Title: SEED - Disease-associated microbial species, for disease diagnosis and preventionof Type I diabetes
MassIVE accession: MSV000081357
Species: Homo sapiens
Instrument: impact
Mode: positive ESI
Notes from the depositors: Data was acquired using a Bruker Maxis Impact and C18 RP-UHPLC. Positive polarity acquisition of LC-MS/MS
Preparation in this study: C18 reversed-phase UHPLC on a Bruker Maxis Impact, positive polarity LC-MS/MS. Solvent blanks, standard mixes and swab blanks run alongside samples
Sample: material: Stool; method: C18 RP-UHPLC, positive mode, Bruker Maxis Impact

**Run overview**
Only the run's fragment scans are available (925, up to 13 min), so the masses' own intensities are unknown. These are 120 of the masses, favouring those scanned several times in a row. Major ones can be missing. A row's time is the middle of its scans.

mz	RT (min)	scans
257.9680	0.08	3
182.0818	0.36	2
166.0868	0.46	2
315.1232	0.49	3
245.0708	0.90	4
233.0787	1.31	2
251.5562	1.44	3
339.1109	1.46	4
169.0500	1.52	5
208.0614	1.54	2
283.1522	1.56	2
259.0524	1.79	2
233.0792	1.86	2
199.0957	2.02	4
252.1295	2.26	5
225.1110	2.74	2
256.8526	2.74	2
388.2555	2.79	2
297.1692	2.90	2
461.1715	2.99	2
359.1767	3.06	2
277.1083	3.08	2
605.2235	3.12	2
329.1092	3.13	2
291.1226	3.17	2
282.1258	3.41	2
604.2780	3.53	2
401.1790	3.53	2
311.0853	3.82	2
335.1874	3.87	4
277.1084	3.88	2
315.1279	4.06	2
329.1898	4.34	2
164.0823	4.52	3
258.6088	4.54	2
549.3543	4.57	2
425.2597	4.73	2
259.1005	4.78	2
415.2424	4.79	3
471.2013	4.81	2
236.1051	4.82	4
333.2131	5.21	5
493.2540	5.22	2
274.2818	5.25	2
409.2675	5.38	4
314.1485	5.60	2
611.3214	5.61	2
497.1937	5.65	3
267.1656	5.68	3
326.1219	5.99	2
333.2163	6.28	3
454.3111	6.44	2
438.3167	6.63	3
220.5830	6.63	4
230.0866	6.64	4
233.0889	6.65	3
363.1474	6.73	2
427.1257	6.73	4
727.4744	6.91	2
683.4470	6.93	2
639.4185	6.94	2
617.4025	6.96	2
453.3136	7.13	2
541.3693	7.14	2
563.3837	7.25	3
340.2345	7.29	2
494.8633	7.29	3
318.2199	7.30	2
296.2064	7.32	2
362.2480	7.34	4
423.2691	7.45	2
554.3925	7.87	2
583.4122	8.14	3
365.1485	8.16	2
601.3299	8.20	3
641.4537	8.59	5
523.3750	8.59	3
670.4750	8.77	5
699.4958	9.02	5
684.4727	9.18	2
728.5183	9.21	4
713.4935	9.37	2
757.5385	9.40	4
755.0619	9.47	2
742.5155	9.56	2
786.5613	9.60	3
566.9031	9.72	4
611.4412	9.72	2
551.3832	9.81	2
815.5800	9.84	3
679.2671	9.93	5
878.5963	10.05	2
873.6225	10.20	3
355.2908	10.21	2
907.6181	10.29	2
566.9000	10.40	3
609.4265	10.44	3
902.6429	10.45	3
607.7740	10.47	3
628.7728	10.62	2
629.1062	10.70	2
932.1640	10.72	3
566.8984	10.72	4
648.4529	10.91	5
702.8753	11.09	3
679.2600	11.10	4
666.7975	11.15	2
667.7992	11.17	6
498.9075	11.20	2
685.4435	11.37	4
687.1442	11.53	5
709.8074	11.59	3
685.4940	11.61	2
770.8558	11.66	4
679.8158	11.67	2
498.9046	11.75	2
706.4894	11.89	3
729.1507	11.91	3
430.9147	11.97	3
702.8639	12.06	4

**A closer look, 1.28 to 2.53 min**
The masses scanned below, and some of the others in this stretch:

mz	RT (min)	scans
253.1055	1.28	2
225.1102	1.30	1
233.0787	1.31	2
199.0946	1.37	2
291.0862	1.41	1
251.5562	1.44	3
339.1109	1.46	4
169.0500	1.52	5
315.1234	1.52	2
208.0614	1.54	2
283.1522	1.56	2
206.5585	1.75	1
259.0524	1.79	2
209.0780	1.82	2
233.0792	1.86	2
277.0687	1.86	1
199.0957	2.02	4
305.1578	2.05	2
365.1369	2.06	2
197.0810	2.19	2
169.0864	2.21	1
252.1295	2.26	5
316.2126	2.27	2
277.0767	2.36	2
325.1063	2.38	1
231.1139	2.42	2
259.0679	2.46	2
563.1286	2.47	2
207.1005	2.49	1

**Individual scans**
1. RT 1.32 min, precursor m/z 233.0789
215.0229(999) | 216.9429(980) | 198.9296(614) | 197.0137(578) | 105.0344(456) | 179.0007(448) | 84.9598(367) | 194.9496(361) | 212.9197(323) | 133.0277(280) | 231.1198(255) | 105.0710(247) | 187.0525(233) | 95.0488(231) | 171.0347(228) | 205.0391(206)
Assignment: Likely inorganic or metal-containing ion. This scan alone may not settle the call.

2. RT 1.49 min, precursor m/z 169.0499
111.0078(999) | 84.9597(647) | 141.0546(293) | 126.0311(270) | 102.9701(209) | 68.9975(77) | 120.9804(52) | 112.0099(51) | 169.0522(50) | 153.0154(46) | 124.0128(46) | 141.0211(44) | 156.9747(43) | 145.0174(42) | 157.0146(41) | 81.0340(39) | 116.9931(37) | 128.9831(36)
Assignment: Ion C8H9O4+, likely [M+H]+ of C8H8O4; structure open. Class: Organooxygen compounds. This scan alone may not settle the call.
Peak formulas, by exact mass:
- 68.9975 C3HO2+ loss of C5H8O2
- 111.0078 C5H3O3+ loss of C3H6O
- 141.0546 C7H9O3+ loss of CO

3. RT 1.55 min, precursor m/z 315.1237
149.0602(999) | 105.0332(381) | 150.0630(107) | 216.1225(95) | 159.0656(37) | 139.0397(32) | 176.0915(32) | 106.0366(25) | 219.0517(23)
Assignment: Likely Diethylene glycol dibenzoate, O=C(OCCOCCOC(=O)c1ccccc1)c1ccccc1 (C18H18O5, [M+H]+).
Peak formulas, by exact mass:
- 105.0332 C7H5O+ benzoyl
- 149.0602 C9H9O2+ (piece *CCOC(=O)c1ccccc1)
Chance of each structure for C18H18O5 [M+H]+:
- Diethylene glycol dibenzoate, O=C(OCCOCCOC(=O)c1ccccc1)c1ccccc1: 82%
- not listed: 18%

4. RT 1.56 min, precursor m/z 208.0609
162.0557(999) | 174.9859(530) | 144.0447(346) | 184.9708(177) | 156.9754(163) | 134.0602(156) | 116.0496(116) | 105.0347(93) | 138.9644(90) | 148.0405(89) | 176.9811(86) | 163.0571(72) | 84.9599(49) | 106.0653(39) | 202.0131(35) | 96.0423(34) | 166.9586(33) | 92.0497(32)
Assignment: Probably not a sample metabolite as such: calcium adduct ion, CaC7H15NO2Na+.

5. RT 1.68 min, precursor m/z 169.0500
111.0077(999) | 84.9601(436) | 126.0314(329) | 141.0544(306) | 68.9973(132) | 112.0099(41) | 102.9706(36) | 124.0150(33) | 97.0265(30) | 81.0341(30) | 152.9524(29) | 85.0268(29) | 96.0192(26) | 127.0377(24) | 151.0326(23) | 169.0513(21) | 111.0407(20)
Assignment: [M+H]+ of C8H8O4; best candidate, uncertain: 2,6-Dimethoxyquinone, COC1=CC(=O)C=C(OC)C1=O. Class: Organooxygen compounds.
Peak formulas, by exact mass:
- 68.9973 C3HO2+ loss of C5H8O2
- 111.0077 C5H3O3+ loss of C3H6O
- 141.0544 C7H9O3+ loss of CO
- 169.0513 C8H9O4+ (precursor)
Chance of each structure for C8H8O4 [M+H]+:
- 2,6-Dimethoxyquinone, COC1=CC(=O)C=C(OC)C1=O: 60%
- 2,5-Dimethoxy-1,4-benzoquinone, COC1=CC(=O)C(OC)=CC1=O: 14%
- 4,5-dimethoxycyclohexa-3,5-diene-1,2-dione, COC1=CC(=O)C(=O)C=C1OC: 5%
- 3,5-dimethoxycyclohexa-3,5-diene-1,2-dione, COC1=CC(=O)C(=O)C(OC)=C1: 4%
- not listed: 17%

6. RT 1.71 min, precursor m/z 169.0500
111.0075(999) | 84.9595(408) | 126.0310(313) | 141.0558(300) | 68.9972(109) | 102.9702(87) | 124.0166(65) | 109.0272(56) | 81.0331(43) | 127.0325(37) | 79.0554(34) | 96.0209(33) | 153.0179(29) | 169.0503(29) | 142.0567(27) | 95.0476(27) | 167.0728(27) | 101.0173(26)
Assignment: [M+H]+ of C8H8O4; best candidate, uncertain: 2,6-Dimethoxyquinone, COC1=CC(=O)C=C(OC)C1=O. Class: Organooxygen compounds.
Peak formulas, by exact mass:
- 68.9972 C3HO2+ loss of C5H8O2
- 81.0331 C5H5O+ loss of C3H4O3
- 109.0272 C6H5O2+ loss of C2H4O2
- 111.0075 C5H3O3+ loss of C3H6O
- 141.0558 C7H9O3+ loss of CO
- 169.0503 C8H9O4+ (precursor)
Chance of each structure for C8H8O4 [M+H]+:
- 2,6-Dimethoxyquinone, COC1=CC(=O)C=C(OC)C1=O: 59%
- 2,5-Dimethoxy-1,4-benzoquinone, COC1=CC(=O)C(OC)=CC1=O: 14%
- 4,5-dimethoxycyclohexa-3,5-diene-1,2-dione, COC1=CC(=O)C(=O)C=C1OC: 5%
- 3,5-dimethoxycyclohexa-3,5-diene-1,2-dione, COC1=CC(=O)C(=O)C(OC)=C1: 4%
- not listed: 18%

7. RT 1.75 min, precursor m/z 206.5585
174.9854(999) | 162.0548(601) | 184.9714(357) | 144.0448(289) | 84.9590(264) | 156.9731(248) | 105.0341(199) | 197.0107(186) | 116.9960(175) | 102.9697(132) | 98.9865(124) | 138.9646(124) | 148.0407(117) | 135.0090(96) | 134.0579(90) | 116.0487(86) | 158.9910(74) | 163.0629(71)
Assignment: Likely inorganic or metal-containing ion. This scan alone may not settle the call.

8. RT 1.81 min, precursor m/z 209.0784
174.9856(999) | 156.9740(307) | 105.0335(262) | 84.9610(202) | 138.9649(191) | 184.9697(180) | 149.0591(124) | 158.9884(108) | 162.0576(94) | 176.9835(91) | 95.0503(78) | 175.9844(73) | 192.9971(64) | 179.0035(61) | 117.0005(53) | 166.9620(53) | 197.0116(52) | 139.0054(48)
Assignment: Ion formula probably C11H13O4+. This scan alone may not settle the call. Some main peaks are unassigned, so the spectrum may be mixed.

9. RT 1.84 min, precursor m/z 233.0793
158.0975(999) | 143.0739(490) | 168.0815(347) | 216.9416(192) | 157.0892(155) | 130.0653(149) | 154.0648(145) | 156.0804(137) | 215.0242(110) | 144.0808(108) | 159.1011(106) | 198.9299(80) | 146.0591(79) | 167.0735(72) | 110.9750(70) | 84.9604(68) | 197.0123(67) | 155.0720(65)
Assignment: Ion formula C11H14NaO4+; adduct and structure open. This ion alone may not settle the call. Some main peaks are unassigned, so the spectrum may be mixed.

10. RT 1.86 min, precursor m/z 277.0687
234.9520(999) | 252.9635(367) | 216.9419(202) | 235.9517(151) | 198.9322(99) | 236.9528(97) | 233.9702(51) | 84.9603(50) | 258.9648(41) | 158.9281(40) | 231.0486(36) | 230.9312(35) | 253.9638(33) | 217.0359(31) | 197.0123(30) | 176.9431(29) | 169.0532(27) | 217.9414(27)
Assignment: Likely inorganic or metal-containing ion.

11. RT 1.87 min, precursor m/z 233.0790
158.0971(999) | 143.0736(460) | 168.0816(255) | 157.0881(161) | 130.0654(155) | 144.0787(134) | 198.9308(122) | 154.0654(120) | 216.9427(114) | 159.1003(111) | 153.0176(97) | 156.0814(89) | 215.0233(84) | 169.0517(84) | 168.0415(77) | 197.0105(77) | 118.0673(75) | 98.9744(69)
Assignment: Ion formula probably C11H14NaO4+. This ion alone may not settle the call. Some main peaks are unassigned, so the spectrum may be mixed.

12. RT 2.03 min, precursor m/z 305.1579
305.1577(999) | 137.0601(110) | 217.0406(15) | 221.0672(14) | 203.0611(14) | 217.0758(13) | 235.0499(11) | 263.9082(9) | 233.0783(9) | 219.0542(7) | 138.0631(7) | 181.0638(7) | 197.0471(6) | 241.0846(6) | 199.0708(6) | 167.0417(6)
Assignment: Likely Hexaethylene glycol, OCCOCCOCCOCCOCCOCCO (C12H26O7, [M+Na]+). This ion alone may not settle the call.
Peak formulas, by exact mass:
- 137.0601 C8H9O2+
- 305.1577 C12H26NaO7+ (precursor)

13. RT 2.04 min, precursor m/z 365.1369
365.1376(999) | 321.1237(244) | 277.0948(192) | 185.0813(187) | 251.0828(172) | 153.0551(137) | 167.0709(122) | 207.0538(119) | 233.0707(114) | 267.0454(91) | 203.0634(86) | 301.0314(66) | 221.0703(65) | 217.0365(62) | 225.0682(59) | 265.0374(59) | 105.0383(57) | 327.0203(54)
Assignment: Ion formula C20H22NaO5+; adduct and structure open. This ion alone may not settle the call.

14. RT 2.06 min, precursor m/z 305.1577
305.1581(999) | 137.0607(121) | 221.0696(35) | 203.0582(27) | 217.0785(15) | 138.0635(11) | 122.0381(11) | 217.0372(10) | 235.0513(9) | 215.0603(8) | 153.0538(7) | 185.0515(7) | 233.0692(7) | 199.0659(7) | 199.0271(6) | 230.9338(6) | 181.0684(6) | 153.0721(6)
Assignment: Likely Hexaethylene glycol, OCCOCCOCCOCCOCCOCCO (C12H26O7, [M+Na]+). This ion alone may not settle the call.
Peak formulas, by exact mass:
- 137.0607 C8H9O2+
- 305.1581 C12H26NaO7+ (precursor)

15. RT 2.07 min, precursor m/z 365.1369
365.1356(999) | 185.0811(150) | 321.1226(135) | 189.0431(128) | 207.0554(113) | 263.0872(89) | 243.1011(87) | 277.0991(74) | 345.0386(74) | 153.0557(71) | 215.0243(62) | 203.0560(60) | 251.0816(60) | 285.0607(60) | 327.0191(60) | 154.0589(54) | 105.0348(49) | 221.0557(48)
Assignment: Ion formula C20H22NaO5+; adduct and structure open. This ion alone may not settle the call.

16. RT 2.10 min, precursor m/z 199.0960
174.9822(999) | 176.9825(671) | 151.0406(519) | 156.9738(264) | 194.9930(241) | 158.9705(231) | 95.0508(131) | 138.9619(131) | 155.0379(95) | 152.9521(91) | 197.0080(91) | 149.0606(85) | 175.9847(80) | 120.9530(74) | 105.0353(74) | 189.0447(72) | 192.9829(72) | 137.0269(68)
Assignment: Ion formula probably C10H15O4+. This spectrum alone may not be enough to confirm it. Some main peaks are unassigned, so the spectrum may be mixed.

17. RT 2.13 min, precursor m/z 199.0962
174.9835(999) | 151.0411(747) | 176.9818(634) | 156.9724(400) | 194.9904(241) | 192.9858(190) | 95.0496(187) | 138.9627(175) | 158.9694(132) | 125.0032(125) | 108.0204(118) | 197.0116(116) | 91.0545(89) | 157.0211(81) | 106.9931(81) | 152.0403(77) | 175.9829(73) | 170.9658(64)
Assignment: Ion formula probably C10H15O4+. This spectrum alone may not be enough to confirm it. Some main peaks are unassigned, so the spectrum may be mixed.

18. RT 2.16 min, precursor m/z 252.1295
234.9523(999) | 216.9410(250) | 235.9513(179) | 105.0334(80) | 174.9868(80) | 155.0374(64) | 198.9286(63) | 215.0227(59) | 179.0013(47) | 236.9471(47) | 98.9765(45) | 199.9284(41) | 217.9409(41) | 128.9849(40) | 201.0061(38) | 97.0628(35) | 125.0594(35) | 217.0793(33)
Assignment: Likely inorganic or metal-containing ion.

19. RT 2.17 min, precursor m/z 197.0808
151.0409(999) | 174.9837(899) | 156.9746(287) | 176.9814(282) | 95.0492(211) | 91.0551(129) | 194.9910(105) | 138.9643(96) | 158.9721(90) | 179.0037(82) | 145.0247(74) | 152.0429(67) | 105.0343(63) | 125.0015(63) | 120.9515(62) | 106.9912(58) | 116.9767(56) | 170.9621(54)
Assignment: Ion formula probably C10H13O4+. Some main peaks are unassigned, so the spectrum may be mixed.

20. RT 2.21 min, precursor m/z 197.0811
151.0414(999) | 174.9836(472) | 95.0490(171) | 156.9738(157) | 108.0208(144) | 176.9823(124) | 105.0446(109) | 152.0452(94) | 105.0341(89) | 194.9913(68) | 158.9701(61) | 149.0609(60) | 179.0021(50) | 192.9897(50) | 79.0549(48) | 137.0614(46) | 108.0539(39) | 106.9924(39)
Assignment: Ion formula probably C10H13O4+. Some main peaks are unassigned, so the spectrum may be mixed.

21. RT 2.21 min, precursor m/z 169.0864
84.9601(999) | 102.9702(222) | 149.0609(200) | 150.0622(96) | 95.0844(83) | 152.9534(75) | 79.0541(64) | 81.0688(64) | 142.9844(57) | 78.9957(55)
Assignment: Ion formula probably C9H13O3+. Some main peaks are unassigned, so the spectrum may be mixed.

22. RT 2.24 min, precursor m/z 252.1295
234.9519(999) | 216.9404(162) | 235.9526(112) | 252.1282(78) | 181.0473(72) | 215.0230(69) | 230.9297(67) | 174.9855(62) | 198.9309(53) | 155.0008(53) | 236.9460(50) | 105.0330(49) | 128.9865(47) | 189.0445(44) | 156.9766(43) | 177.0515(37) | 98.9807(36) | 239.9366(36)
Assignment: Likely inorganic or metal-containing ion.

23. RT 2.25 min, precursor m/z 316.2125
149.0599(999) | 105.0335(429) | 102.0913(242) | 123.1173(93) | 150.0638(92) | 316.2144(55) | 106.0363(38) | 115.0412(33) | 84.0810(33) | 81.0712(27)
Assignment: Ion formula probably C16H30NO5+. This scan alone may not settle the call.
Peak formulas, by exact mass:
- 102.0913 C5H12NO+
- 105.0335 C7H5O+
- 123.1173 C9H15+ loss of C7H15NO5
- 149.0599 C9H9O2+
- 316.2144 C16H30NO5+ (precursor)

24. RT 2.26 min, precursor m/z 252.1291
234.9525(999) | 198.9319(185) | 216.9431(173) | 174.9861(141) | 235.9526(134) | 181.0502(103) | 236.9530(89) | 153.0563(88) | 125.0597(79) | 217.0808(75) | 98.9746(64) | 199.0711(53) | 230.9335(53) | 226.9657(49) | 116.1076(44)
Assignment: Likely inorganic or metal-containing ion.

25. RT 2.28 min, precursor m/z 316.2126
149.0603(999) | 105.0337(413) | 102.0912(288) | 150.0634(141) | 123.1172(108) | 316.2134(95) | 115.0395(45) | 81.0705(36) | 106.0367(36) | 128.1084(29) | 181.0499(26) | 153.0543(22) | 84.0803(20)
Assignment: Ion formula probably C16H30NO5+. This scan alone may not settle the call.
Peak formulas, by exact mass:
- 102.0912 C5H12NO+
- 105.0337 C7H5O+
- 115.0395 C5H7O3+
- 123.1172 C9H15+ loss of C7H15NO5
- 149.0603 C9H9O2+
- 316.2134 C16H30NO5+ (precursor)

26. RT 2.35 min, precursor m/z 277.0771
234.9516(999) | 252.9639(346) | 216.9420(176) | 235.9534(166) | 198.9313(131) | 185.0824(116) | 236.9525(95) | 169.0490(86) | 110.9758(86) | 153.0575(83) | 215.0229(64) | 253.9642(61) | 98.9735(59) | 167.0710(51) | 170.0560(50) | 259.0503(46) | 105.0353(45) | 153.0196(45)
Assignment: Ion formula probably C12H13N4O2S+. This scan alone may not settle the call. Some main peaks are unassigned, so the spectrum may be mixed.

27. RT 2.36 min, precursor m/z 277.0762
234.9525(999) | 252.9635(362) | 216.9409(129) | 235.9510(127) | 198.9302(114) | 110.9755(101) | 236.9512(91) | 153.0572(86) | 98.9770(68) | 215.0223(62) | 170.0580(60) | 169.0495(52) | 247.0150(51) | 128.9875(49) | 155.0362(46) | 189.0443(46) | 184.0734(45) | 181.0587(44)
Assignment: Ion formula probably C12H13N4O2S+. This scan alone may not settle the call. Some main peaks are unassigned, so the spectrum may be mixed.

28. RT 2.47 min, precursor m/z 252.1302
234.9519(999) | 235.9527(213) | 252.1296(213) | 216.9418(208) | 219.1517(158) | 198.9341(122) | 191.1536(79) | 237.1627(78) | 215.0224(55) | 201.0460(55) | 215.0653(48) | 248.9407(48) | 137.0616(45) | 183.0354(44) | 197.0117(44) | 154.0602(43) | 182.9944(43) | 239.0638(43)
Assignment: Ion formula probably C12H20NaO4+. The selected precursor is its M+1 isotope peak.

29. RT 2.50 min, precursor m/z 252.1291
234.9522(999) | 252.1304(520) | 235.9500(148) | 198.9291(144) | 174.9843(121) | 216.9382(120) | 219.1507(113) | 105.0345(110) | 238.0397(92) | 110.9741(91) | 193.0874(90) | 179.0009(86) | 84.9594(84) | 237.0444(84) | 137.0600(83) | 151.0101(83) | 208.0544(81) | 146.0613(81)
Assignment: Ion formula probably C12H20NaO4+. The selected precursor is its M+1 isotope peak.

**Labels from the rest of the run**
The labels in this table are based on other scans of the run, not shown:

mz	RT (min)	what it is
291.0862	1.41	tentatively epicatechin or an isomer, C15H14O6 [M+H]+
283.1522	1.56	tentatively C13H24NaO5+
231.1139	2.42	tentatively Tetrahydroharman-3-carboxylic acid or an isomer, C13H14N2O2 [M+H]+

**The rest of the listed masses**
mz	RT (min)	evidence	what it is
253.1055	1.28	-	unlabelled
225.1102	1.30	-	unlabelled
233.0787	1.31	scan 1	probably an inorganic or metal-containing ion
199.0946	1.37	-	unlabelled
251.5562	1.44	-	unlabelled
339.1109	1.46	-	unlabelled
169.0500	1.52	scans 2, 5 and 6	tentatively 2,6-Dimethoxyquinone, C8H8O4 [M+H]+
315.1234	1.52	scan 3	likely Diethylene glycol dibenzoate, C18H18O5 [M+H]+, usually a lab contaminant
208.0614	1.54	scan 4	probably a calcium adduct ion
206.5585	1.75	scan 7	probably an inorganic or metal-containing ion
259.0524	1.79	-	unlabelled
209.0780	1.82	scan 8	tentatively C11H13O4+ (the spectrum may be mixed)
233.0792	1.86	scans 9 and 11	probably C11H14NaO4+ (the spectrum may be mixed)
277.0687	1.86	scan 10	probably an inorganic or metal-containing ion
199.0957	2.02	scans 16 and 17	tentatively C10H15O4+ (the spectrum may be mixed)
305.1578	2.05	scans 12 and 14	likely Hexaethylene glycol, C12H26O7 [M+Na]+, usually a lab contaminant
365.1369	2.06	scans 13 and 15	probably C20H22NaO5+
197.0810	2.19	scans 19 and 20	tentatively C10H13O4+ (the spectrum may be mixed)
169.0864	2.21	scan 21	tentatively C9H13O3+ (the spectrum may be mixed)
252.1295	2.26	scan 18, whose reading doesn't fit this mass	unlabelled
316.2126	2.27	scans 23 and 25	tentatively C16H30NO5+
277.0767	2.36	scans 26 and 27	tentatively C12H13N4O2S+ (the spectrum may be mixed)
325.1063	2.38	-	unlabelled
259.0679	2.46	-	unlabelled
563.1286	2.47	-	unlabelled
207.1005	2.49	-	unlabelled